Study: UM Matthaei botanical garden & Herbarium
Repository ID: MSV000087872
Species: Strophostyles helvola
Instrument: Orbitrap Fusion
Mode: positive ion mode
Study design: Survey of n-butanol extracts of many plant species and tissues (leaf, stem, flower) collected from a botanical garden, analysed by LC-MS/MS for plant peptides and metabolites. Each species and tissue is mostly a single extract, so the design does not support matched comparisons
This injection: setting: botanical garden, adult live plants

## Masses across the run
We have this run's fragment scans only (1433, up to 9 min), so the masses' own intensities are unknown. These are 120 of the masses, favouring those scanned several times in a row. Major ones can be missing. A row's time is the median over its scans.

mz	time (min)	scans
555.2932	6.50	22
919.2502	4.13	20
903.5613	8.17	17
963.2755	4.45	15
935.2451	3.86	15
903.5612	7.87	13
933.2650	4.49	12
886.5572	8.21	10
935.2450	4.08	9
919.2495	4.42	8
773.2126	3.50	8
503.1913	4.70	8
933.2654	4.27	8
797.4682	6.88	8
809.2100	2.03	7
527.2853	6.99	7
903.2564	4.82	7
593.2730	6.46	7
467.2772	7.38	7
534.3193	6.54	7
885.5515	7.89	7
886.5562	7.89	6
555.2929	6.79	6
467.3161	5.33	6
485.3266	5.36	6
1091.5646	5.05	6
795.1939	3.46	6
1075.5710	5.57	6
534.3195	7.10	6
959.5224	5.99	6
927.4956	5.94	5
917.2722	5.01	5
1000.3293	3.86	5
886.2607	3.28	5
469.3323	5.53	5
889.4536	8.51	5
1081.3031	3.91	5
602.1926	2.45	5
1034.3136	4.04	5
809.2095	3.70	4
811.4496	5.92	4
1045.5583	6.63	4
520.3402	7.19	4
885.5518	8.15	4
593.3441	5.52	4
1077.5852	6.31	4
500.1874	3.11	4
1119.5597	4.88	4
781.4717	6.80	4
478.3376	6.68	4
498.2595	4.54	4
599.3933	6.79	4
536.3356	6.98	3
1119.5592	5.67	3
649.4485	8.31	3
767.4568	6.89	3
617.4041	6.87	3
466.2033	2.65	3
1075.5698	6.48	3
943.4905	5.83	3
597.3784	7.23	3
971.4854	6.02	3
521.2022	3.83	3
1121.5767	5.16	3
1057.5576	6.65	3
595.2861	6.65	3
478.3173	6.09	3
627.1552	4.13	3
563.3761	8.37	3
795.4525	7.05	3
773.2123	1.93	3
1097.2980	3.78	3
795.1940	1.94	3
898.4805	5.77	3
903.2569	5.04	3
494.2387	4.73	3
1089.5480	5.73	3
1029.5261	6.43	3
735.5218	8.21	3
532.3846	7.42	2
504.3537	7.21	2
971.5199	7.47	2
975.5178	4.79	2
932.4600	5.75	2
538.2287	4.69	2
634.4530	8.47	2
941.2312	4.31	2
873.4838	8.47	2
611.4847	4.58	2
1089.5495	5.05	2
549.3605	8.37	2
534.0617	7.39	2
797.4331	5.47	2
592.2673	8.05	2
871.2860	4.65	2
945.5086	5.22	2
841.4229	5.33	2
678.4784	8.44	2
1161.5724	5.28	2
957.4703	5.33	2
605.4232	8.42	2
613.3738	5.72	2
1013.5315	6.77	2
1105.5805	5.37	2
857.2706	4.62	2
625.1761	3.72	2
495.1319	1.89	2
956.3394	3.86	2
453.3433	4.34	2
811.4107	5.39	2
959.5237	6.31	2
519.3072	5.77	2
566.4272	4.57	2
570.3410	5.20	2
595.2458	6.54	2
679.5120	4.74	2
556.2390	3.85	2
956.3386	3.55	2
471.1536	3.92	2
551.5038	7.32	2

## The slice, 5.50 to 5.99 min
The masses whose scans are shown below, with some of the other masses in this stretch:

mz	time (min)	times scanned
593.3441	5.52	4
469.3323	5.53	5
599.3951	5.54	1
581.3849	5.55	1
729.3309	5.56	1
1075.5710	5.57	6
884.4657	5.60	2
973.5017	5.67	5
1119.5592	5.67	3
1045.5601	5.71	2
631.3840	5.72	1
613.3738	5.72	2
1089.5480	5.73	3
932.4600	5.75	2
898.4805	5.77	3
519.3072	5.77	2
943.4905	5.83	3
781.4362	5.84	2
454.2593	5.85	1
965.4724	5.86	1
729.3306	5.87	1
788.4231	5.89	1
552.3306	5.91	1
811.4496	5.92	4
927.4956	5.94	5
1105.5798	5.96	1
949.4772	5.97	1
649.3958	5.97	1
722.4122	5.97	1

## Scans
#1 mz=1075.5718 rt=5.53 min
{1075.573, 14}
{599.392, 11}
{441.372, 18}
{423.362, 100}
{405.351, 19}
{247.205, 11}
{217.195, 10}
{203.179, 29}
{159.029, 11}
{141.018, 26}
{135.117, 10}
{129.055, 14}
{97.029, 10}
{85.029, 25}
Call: Likely CC1OC(OC2CC(C)(C)CC3C4=CCC5C6(C)CCC(OC7OC(C(=O)O)C(O)C(O)C7OC7OC(CO)C(O)C(O)C7OC7OCC(O)C(O)C7O)C(C)(CO)C6CCC5(C)C4(C)CCC23C)C(O)C(O)C1O or a close isomer (C53H86O22, [M+H]+). Estimated probability 0.80.
Annotated peaks:
m/z 85.029 C4H5O2+
m/z 97.029 C5H5O2+
m/z 129.055 C6H9O3+
m/z 135.117 C10H15+
m/z 141.018 C6H5O4+
m/z 159.029 C6H7O5+
m/z 203.179 C15H23+
m/z 217.195 C16H25+
m/z 247.205 C17H27O+
m/z 405.351 C30H45+
m/z 423.362 C30H47O+
m/z 441.372 C30H49O2+
m/z 1075.573 precursor

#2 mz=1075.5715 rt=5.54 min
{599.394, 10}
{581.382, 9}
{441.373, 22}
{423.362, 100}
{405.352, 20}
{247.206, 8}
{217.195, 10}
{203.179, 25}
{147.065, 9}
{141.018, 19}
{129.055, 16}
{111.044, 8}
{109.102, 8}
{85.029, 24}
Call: Likely CC1OC(OC2CC(C)(C)CC3C4=CCC5C6(C)CCC(OC7OC(C(=O)O)C(O)C(O)C7OC7OC(CO)C(O)C(O)C7OC7OCC(O)C(O)C7O)C(C)(CO)C6CCC5(C)C4(C)CCC23C)C(O)C(O)C1O or a close isomer (C53H86O22, [M+H]+). Estimated probability 0.82.
Annotated peaks:
m/z 85.029 C4H5O2+
m/z 109.102 C8H13+
m/z 111.044 C6H7O2+
m/z 129.055 C6H9O3+
m/z 141.018 C6H5O4+
m/z 147.065 C6H11O4+
m/z 203.179 C15H23+
m/z 217.195 C16H25+
m/z 247.206 C17H27O+
m/z 405.352 C30H45+
m/z 423.362 C30H47O+
m/z 441.373 C30H49O2+
m/z 599.394 C36H55O7+

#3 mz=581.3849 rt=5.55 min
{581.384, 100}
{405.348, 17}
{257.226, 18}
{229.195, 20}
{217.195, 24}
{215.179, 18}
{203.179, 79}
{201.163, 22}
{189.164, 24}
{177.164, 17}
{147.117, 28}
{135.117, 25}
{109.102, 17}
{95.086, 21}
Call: Tentative composition C36H53O6+. Estimated probability 0.78.
Annotated peaks:
m/z 95.086 C7H11+
m/z 109.102 C8H13+
m/z 135.117 C10H15+
m/z 147.117 C11H15+
m/z 177.164 C13H21+
m/z 189.164 C14H21+
m/z 201.163 C15H21+
m/z 203.179 C15H23+
m/z 217.195 C16H25+
m/z 229.195 C17H25+
m/z 257.226 C19H29+
m/z 581.384 precursor

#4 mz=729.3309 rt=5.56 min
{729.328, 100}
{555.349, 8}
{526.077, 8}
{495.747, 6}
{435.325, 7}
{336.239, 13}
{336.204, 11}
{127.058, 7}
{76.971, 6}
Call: Tentative composition C33H54NaO16+. This ion alone may not settle the call.

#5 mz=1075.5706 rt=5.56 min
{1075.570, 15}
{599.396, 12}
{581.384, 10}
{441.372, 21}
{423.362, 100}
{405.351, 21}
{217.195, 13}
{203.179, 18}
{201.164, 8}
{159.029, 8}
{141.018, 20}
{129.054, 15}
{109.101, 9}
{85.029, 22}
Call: Likely CC1OC(OC2CC(C)(C)CC3C4=CCC5C6(C)CCC(OC7OC(C(=O)O)C(O)C(O)C7OC7OC(CO)C(O)C(O)C7OC7OCC(O)C(O)C7O)C(C)(CO)C6CCC5(C)C4(C)CCC23C)C(O)C(O)C1O or a close isomer (C53H86O22, [M+H]+). Estimated probability 0.81.
Annotated peaks:
m/z 85.029 C4H5O2+
m/z 109.101 C8H13+
m/z 129.054 C6H9O3+
m/z 141.018 C6H5O4+
m/z 159.029 C6H7O5+
m/z 201.164 C15H21+
m/z 203.179 C15H23+
m/z 217.195 C16H25+
m/z 405.351 C30H45+
m/z 423.362 C30H47O+
m/z 441.372 C30H49O2+
m/z 599.396 C36H55O7+
m/z 1075.570 precursor

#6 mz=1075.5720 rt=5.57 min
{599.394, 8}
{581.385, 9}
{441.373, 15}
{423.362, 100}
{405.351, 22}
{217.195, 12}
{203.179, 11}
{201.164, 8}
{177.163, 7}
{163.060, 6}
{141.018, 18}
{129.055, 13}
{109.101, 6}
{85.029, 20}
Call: Likely CC1OC(OC2CC(C)(C)CC3C4=CCC5C6(C)CCC(OC7OC(C(=O)O)C(O)C(O)C7OC7OC(CO)C(O)C(O)C7OC7OCC(O)C(O)C7O)C(C)(CO)C6CCC5(C)C4(C)CCC23C)C(O)C(O)C1O or a close isomer (C53H86O22, [M+H]+). Estimated probability 0.83.
Annotated peaks:
m/z 85.029 C4H5O2+
m/z 109.101 C8H13+
m/z 129.055 C6H9O3+
m/z 141.018 C6H5O4+
m/z 163.060 C6H11O5+
m/z 177.163 C13H21+
m/z 201.164 C15H21+
m/z 203.179 C15H23+
m/z 217.195 C16H25+
m/z 405.351 C30H45+
m/z 423.362 C30H47O+
m/z 441.373 C30H49O2+
m/z 599.394 C36H55O7+

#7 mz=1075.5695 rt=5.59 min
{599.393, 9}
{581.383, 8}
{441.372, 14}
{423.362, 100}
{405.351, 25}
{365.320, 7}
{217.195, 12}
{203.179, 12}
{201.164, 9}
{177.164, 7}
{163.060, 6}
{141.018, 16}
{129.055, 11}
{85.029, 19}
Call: Likely CC1OC(OC2CC(C)(C)CC3C4=CCC5C6(C)CCC(OC7OC(C(=O)O)C(O)C(O)C7OC7OC(CO)C(O)C(O)C7OC7OCC(O)C(O)C7O)C(C)(CO)C6CCC5(C)C4(C)CCC23C)C(O)C(O)C1O or a close isomer (C53H86O22, [M+H]+). Estimated probability 0.83.
Annotated peaks:
m/z 85.029 C4H5O2+
m/z 129.055 C6H9O3+
m/z 141.018 C6H5O4+
m/z 163.060 C6H11O5+
m/z 177.164 C13H21+
m/z 201.164 C15H21+
m/z 203.179 C15H23+
m/z 217.195 C16H25+
m/z 365.320 C27H41+
m/z 405.351 C30H45+
m/z 423.362 C30H47O+
m/z 441.372 C30H49O2+
m/z 599.393 C36H55O7+

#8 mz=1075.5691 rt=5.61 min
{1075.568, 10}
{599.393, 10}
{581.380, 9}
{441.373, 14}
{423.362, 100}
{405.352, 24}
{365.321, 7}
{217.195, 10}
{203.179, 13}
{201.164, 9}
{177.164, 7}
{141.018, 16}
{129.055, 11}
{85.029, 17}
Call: Likely CC1OC(OC2CC(C)(C)CC3C4=CCC5C6(C)CCC(OC7OC(C(=O)O)C(O)C(O)C7OC7OC(CO)C(O)C(O)C7OC7OCC(O)C(O)C7O)C(C)(CO)C6CCC5(C)C4(C)CCC23C)C(O)C(O)C1O or a close isomer (C53H86O22, [M+H]+). Estimated probability 0.83.
Annotated peaks:
m/z 85.029 C4H5O2+
m/z 129.055 C6H9O3+
m/z 141.018 C6H5O4+
m/z 177.164 C13H21+
m/z 201.164 C15H21+
m/z 203.179 C15H23+
m/z 217.195 C16H25+
m/z 365.321 C27H41+
m/z 405.352 C30H45+
m/z 423.362 C30H47O+
m/z 441.373 C30H49O2+
m/z 599.393 C36H55O7+
m/z 1075.568 precursor

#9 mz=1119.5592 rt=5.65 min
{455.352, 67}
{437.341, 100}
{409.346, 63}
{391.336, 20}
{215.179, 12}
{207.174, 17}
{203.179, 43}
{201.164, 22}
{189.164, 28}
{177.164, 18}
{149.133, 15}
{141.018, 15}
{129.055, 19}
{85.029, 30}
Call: Tentatively Lablaboside B, CC1OC(OC2C(OC3C(OC4CCC5(C)C(CCC6(C)C5CC=C5C7CC(C)(C)CCC7(C(=O)OC7OC(CO)C(O)C(O)C7O)CCC56C)C4(C)CO)OC(C(=O)O)C(O)C3O)OC(CO)C(O)C2O)C(O)C(O)C1O or a related isomer (C54H86O24, [M+H]+). Estimated probability 0.52. Class: Prenol lipids.
Annotated peaks:
m/z 85.029 C4H5O2+
m/z 129.055 C6H9O3+
m/z 141.018 C6H5O4+
m/z 149.133 C11H17+
m/z 177.164 C13H21+
m/z 189.164 C14H21+
m/z 201.164 C15H21+
m/z 203.179 C15H23+
m/z 207.174 C14H23O+
m/z 215.179 C16H23+
m/z 391.336 C29H43+
m/z 409.346 C29H45O+
m/z 437.341 C30H45O2+
m/z 455.352 C30H47O3+

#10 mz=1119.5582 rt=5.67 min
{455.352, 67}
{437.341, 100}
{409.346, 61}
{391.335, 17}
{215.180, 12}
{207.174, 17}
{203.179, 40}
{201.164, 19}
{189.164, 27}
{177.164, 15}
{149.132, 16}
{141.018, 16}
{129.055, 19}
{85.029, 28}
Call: Tentatively Lablaboside B, CC1OC(OC2C(OC3C(OC4CCC5(C)C(CCC6(C)C5CC=C5C7CC(C)(C)CCC7(C(=O)OC7OC(CO)C(O)C(O)C7O)CCC56C)C4(C)CO)OC(C(=O)O)C(O)C3O)OC(CO)C(O)C2O)C(O)C(O)C1O or a related isomer (C54H86O24, [M+H]+). Estimated probability 0.52. Class: Prenol lipids.
Annotated peaks:
m/z 85.029 C4H5O2+
m/z 129.055 C6H9O3+
m/z 141.018 C6H5O4+
m/z 149.132 C11H17+
m/z 177.164 C13H21+
m/z 189.164 C14H21+
m/z 201.164 C15H21+
m/z 203.179 C15H23+
m/z 207.174 C14H23O+
m/z 215.180 C16H23+
m/z 391.335 C29H43+
m/z 409.346 C29H45O+
m/z 437.341 C30H45O2+
m/z 455.352 C30H47O3+

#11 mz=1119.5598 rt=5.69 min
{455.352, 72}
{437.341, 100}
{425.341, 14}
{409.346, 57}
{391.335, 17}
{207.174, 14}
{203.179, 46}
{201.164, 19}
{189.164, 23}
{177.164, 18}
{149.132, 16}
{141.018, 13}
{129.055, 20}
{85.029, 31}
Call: Tentatively Lablaboside B, CC1OC(OC2C(OC3C(OC4CCC5(C)C(CCC6(C)C5CC=C5C7CC(C)(C)CCC7(C(=O)OC7OC(CO)C(O)C(O)C7O)CCC56C)C4(C)CO)OC(C(=O)O)C(O)C3O)OC(CO)C(O)C2O)C(O)C(O)C1O or a related isomer (C54H86O24, [M+H]+). Estimated probability 0.52. Class: Prenol lipids.
Annotated peaks:
m/z 85.029 C4H5O2+
m/z 129.055 C6H9O3+
m/z 141.018 C6H5O4+
m/z 149.132 C11H17+
m/z 177.164 C13H21+
m/z 189.164 C14H21+
m/z 201.164 C15H21+
m/z 203.179 C15H23+
m/z 391.335 C29H43+
m/z 409.346 C29H45O+
m/z 425.341 C29H45O2+
m/z 437.341 C30H45O2+
m/z 455.352 C30H47O3+

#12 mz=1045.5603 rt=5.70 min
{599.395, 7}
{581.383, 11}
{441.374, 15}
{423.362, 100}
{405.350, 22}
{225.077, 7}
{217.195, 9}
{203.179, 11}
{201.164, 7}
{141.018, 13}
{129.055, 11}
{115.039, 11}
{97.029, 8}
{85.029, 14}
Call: Ion C52H85O21+, likely [M+H]+ of C52H84O21; structure open. Estimated probability 0.87.
Annotated peaks:
m/z 85.029 C4H5O2+
m/z 97.029 C5H5O2+
m/z 115.039 C5H7O3+
m/z 129.055 C6H9O3+
m/z 141.018 C6H5O4+
m/z 201.164 C15H21+
m/z 203.179 C15H23+
m/z 217.195 C16H25+
m/z 225.077 C11H13O5+
m/z 405.350 C30H45+
m/z 423.362 C30H47O+
m/z 441.374 C30H49O2+
m/z 581.383 C36H53O6+
m/z 599.395 C36H55O7+

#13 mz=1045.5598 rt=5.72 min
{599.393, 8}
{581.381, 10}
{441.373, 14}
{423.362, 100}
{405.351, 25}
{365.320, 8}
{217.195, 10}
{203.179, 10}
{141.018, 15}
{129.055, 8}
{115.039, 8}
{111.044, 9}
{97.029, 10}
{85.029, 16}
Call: Ion C52H85O21+, likely [M+H]+ of C52H84O21; structure open. Estimated probability 0.87.
Annotated peaks:
m/z 85.029 C4H5O2+
m/z 97.029 C5H5O2+
m/z 111.044 C6H7O2+
m/z 115.039 C5H7O3+
m/z 129.055 C6H9O3+
m/z 141.018 C6H5O4+
m/z 203.179 C15H23+
m/z 217.195 C16H25+
m/z 365.320 C27H41+
m/z 405.351 C30H45+
m/z 423.362 C30H47O+
m/z 441.373 C30H49O2+
m/z 599.393 C36H55O7+

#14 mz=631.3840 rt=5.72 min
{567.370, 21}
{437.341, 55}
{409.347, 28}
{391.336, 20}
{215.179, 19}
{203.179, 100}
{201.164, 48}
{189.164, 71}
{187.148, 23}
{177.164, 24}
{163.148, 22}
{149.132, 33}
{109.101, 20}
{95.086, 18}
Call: Tentatively CC1(C)CCC2(C(=O)O)CCC3(C)C(=CCC4C5(C)CCC(OC6OC(C(=O)O)C(O)C(O)C6O)C(C)(CO)C5CCC43C)C2C1 or a related isomer (C36H56O10, [M+H-H2O]+). Estimated probability 0.58.
Ranked candidates for C36H56O10 [M+H-H2O]+:
CC1(C)CCC2(C(=O)O)CCC3(C)C(=CCC4C5(C)CCC(OC6OC(C(=O)O)C(O)C(O)C6O)C(C)(CO)C5CCC43C)C2C1 0.27
something else 0.73
Annotated peaks:
m/z 95.086 C7H11+
m/z 109.101 C8H13+
m/z 149.132 C11H17+
m/z 163.148 C12H19+
m/z 177.164 C13H21+
m/z 187.148 C14H19+
m/z 189.164 C14H21+
m/z 201.164 C15H21+
m/z 203.179 C15H23+
m/z 215.179 C16H23+
m/z 391.336 C29H43+
m/z 409.347 C29H45O+
m/z 437.341 C30H45O2+
m/z 567.370 C35H51O6+ (CH2O2 + H2O lost)

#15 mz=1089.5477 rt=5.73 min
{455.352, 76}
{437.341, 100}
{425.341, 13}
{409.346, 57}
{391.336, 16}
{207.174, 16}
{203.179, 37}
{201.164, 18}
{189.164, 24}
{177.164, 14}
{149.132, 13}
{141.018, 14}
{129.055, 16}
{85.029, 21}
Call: Ion C53H85O23+, likely [M+H]+ of C53H84O23; structure open. Estimated probability 0.94. Class: Prenol lipids.
Annotated peaks:
m/z 85.029 C4H5O2+
m/z 129.055 C6H9O3+
m/z 141.018 C6H5O4+
m/z 149.132 C11H17+
m/z 177.164 C13H21+
m/z 189.164 C14H21+
m/z 201.164 C15H21+
m/z 203.179 C15H23+
m/z 207.174 C14H23O+
m/z 391.336 C29H43+
m/z 409.346 C29H45O+
m/z 425.341 C29H45O2+
m/z 437.341 C30H45O2+
m/z 455.352 C30H47O3+

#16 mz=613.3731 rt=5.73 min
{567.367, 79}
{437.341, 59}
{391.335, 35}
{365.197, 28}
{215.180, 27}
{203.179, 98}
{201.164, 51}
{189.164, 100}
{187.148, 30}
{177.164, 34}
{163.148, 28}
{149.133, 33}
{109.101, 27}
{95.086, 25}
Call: Comes out with scan 14, and the two masses fit one molecule, C36H56O10, as [M+H-H2O]+ there and [M+H-2H2O]+ here. Tentatively CC1(C)CCC2(C(=O)O)CCC3(C)C(=CCC4C5(C)CCC(OC6OC(C(=O)O)C(O)C(O)C6O)C(C)(CO)C5CCC43C)C2C1 or a related isomer (C36H56O10, [M+H-2H2O]+). Estimated probability 0.51. Class: Prenol lipids.
Annotated peaks:
m/z 95.086 C7H11+
m/z 109.101 C8H13+
m/z 149.133 C11H17+
m/z 163.148 C12H19+
m/z 177.164 C13H21+
m/z 187.148 C14H19+
m/z 189.164 C14H21+
m/z 201.164 C15H21+
m/z 203.179 C15H23+
m/z 215.180 C16H23+
m/z 365.197 C20H29O6+
m/z 391.335 C29H43+
m/z 437.341 C30H45O2+
m/z 567.367 C35H51O6+ (CH2O2 lost)

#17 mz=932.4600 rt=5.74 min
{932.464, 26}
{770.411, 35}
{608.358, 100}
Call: Tentative composition C46H71NNaO17+. Estimated probability 0.81. Class: Fatty Acyls.

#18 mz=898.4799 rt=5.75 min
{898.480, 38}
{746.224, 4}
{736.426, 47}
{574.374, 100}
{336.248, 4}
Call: Tentative composition C45H72NO17+. Estimated probability 0.52.
Annotated peaks:
m/z 574.374 C33H52NO7+
m/z 736.426 C39H62NO12+
m/z 898.480 precursor

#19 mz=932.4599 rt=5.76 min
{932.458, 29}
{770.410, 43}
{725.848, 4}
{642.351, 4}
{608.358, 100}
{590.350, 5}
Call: Tentative composition C46H71NNaO17+. Estimated probability 0.81. Class: Fatty Acyls.
Annotated peaks:
m/z 642.351 C32H52NO12+
m/z 770.410 C40H61NNaO12+
m/z 932.458 precursor

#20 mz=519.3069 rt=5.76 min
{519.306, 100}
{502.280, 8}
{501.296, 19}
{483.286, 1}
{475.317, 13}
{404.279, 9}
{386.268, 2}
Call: Precursor loses NH3 to 502.280, CO2 to 475.317. Candidate ion formulas, none certain: C28H43N2O7+, score 0.78. Assuming C28H43N2O7+: assigned ions: 502.280 C28H40NO7+, 501.296 C28H41N2O6+, 483.286 C28H39N2O5+, 475.317 C27H43N2O5+, 404.279 C24H38NO4+, 386.268 C24H36NO3+.

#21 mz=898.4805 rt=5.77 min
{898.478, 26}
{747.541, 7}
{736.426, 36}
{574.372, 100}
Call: Tentative composition C43H73NNaO17+. This ion alone may not settle the call. Estimated probability 0.67.
Annotated peaks:
m/z 574.372 C31H53NNaO7+
m/z 736.426 C37H63NNaO12+
m/z 898.478 precursor

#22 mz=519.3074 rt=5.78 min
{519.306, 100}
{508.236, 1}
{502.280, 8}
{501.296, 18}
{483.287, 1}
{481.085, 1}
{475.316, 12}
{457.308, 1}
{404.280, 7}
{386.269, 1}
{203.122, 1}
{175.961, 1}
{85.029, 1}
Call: Tentative composition C31H44NaO5+. This ion alone may not settle the call.

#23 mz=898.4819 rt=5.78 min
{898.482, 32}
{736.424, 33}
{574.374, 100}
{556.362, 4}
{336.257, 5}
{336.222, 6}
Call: Tentative composition C45H72NO17+. Estimated probability 0.52.
Annotated peaks:
m/z 574.374 C33H52NO7+
m/z 736.424 C36H64O15+•
m/z 898.482 precursor

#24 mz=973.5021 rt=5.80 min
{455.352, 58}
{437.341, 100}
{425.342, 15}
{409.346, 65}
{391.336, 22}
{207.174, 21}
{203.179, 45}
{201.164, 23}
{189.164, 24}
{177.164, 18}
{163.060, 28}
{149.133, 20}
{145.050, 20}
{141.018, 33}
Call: Tentatively CC1(C)CCC2(C(=O)OC3OC(CO)C(O)C(O)C3O)CCC3(C)C(=CCC4C5(C)CCC(OC6OC(CO)C(O)C(OC7OC(C(=O)O)C(O)C(O)C7O)C6O)C(C)(CO)C5CCC43C)C2C1 or a related isomer (C48H76O20, [M+H]+). Estimated probability 0.52. Class: Prenol lipids.
Annotated peaks:
m/z 141.018 C6H5O4+
m/z 145.050 C6H9O4+
m/z 149.133 C11H17+
m/z 163.060 C6H11O5+
m/z 177.164 C13H21+
m/z 189.164 C14H21+
m/z 201.164 C15H21+
m/z 203.179 C15H23+
m/z 207.174 C14H23O+
m/z 391.336 C29H43+
m/z 409.346 C29H45O+
m/z 425.342 C29H45O2+
m/z 437.341 C30H45O2+
m/z 455.352 C30H47O3+

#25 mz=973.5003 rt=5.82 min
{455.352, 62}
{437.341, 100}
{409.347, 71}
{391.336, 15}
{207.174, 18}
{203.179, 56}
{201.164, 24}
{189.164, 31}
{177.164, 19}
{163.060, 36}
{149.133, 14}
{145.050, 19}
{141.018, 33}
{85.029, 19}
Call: Tentatively CC1(C)CCC2(C(=O)OC3OC(CO)C(O)C(O)C3O)CCC3(C)C(=CCC4C5(C)CCC(OC6OC(CO)C(O)C(OC7OC(C(=O)O)C(O)C(O)C7O)C6O)C(C)(CO)C5CCC43C)C2C1 or a related isomer (C48H76O20, [M+H]+). Estimated probability 0.52. Class: Prenol lipids.
Annotated peaks:
m/z 85.029 C4H5O2+
m/z 141.018 C6H5O4+
m/z 145.050 C6H9O4+
m/z 149.133 C11H17+
m/z 163.060 C6H11O5+
m/z 177.164 C13H21+
m/z 189.164 C14H21+
m/z 201.164 C15H21+
m/z 203.179 C15H23+
m/z 207.174 C14H23O+
m/z 391.336 C29H43+
m/z 409.347 C29H45O+
m/z 437.341 C30H45O2+
m/z 455.352 C30H47O3+

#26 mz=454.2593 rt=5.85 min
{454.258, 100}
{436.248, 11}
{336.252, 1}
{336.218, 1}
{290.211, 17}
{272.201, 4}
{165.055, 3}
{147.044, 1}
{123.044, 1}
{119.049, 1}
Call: Tentative composition C27H36NO5+. Estimated probability 0.71.
Annotated peaks:
m/z 119.049 C8H7O+
m/z 123.044 C7H7O2+
m/z 147.044 C9H7O2+
m/z 165.055 C9H9O3+
m/z 272.201 C18H26NO+
m/z 290.211 C18H28NO2+
m/z 336.218 C19H30NO4+
m/z 436.248 C27H34NO4+ (H2O lost)
m/z 454.258 precursor

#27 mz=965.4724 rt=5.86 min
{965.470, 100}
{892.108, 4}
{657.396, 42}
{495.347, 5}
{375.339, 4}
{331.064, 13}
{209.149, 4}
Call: Tentatively CC1(C)CCC2(C(=O)OC3OC(CO)C(O)C(O)C3O)CCC3(C)C(=CCC4C5(C)CCC(OC6OC(C(=O)O)C(O)C(OC7OCC(O)C(O)C7O)C6O)C(C)(CO)C5CCC43C)C2C1 or a related isomer (C47H74O19, [M+Na]+). Estimated probability 0.52.
Annotated peaks:
m/z 331.064 C11H16NaO10+
m/z 495.347 C32H47O4+
m/z 657.396 C36H58NaO9+
m/z 965.470 precursor

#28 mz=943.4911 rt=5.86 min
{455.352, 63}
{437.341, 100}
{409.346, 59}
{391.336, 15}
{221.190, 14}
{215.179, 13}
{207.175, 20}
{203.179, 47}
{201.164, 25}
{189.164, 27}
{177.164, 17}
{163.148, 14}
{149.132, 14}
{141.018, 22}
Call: Appears at about the same time as scan 27, and the two masses fit one molecule, C47H74O19, as [M+Na]+ there and [M+H]+ here. So this ion is probably C47H75O19+.
Annotated peaks:
m/z 141.018 C6H5O4+
m/z 149.132 C11H17+
m/z 163.148 C12H19+
m/z 177.164 C13H21+
m/z 189.164 C14H21+
m/z 201.164 C15H21+
m/z 203.179 C15H23+
m/z 207.175 C14H23O+
m/z 215.179 C16H23+
m/z 221.190 C15H25O+
m/z 391.336 C29H43+
m/z 409.346 C29H45O+
m/z 437.341 C30H45O2+
m/z 455.352 C30H47O3+

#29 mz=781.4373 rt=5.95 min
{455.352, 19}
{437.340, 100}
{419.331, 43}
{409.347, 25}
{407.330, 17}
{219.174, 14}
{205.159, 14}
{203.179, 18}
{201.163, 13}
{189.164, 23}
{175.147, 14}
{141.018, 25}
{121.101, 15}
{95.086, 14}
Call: Ion C41H65O14+, likely [M+H]+ of C41H64O14; structure open. Estimated probability 0.91.
Annotated peaks:
m/z 95.086 C7H11+
m/z 121.101 C9H13+
m/z 141.018 C6H5O4+
m/z 189.164 C14H21+
m/z 201.163 C15H21+
m/z 203.179 C15H23+
m/z 205.159 C14H21O+
m/z 219.174 C15H23O+
m/z 407.330 C29H43O+
m/z 409.347 C29H45O+
m/z 419.331 C30H43O+
m/z 455.352 C30H47O3+

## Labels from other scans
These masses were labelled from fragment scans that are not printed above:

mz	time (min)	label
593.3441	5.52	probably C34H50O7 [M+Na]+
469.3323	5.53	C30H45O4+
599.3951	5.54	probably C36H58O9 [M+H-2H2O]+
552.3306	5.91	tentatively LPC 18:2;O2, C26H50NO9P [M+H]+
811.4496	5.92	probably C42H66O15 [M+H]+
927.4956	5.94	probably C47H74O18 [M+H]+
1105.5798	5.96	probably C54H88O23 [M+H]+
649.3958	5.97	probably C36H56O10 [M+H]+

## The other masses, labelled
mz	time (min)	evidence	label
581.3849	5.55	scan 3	tentatively C36H53O6+
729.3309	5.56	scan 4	tentatively C33H54NaO16+
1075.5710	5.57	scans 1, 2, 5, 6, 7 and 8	likely CC1OC(OC2CC(C)(C)CC3C4=CCC5C6(C)CCC(OC7OC(C(=O)O)C(O)C(O)C7OC7OC(CO)C(O)C(O)C7OC7OCC(O)C(O)C7O)C(C)(CO)C6CCC5(C)C4(C)CCC23C)C(O)C(O)C1O or an isomer, C53H86O22 [M+H]+
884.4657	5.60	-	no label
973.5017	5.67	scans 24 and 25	tentatively CC1(C)CCC2(C(=O)OC3OC(CO)C(O)C(O)C3O)CCC3(C)C(=CCC4C5(C)CCC(OC6OC(CO)C(O)C(OC7OC(C(=O)O)C(O)C(O)C7O)C6O)C(C)(CO)C5CCC43C)C2C1 or an isomer, C48H76O20 [M+H]+
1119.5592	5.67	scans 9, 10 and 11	tentatively Lablaboside B or an isomer, C54H86O24 [M+H]+
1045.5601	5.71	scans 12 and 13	probably C52H84O21 [M+H]+
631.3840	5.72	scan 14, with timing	probably [M+H-H2O]+ of the molecule that gives 613.3738 (C36H56O10)
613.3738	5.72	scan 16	tentatively CC1(C)CCC2(C(=O)O)CCC3(C)C(=CCC4C5(C)CCC(OC6OC(C(=O)O)C(O)C(O)C6O)C(C)(CO)C5CCC43C)C2C1 or an isomer, C36H56O10 [M+H-2H2O]+
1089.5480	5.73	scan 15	probably C53H84O23 [M+H]+
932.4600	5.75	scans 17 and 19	tentatively C46H71NNaO17+
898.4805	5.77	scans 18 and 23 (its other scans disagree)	tentatively C45H72NO17+
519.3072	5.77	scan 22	tentatively C31H44NaO5+
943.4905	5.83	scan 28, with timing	probably [M+H]+ of the molecule that gives 965.4724 (C47H74O19)
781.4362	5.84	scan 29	probably C41H64O14 [M+H]+
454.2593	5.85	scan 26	tentatively C27H36NO5+
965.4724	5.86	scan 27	tentatively CC1(C)CCC2(C(=O)OC3OC(CO)C(O)C(O)C3O)CCC3(C)C(=CCC4C5(C)CCC(OC6OC(C(=O)O)C(O)C(OC7OCC(O)C(O)C7O)C6O)C(C)(CO)C5CCC43C)C2C1 or an isomer, C47H74O19 [M+Na]+
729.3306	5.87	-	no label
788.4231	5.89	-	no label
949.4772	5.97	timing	probably [M+Na]+ of the molecule that gives 927.4956 (C47H74O18)
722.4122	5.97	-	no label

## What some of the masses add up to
- At 5.72 min, 2 masses probably come from one molecule, tentatively CC1(C)CCC2(C(=O)O)CCC3(C)C(=CCC4C5(C)CCC(OC6OC(C(=O)O)C(O)C(O)C6O)C(C)(CO)C5CCC43C)C2C1 or an isomer (C36H56O10): 613.3738 [M+H-2H2O]+ and 631.3840 [M+H-H2O]+.
- At 5.86 min, 2 masses probably come from one molecule, tentatively CC1(C)CCC2(C(=O)OC3OC(CO)C(O)C(O)C3O)CCC3(C)C(=CCC4C5(C)CCC(OC6OC(C(=O)O)C(O)C(OC7OCC(O)C(O)C7O)C6O)C(C)(CO)C5CCC43C)C2C1 or an isomer (C47H74O19): 965.4724 [M+Na]+ and 943.4905 [M+H]+.
- At 5.94 min, 2 masses probably come from one molecule, C47H74O18: 927.4956 [M+H]+ and 949.4772 [M+Na]+.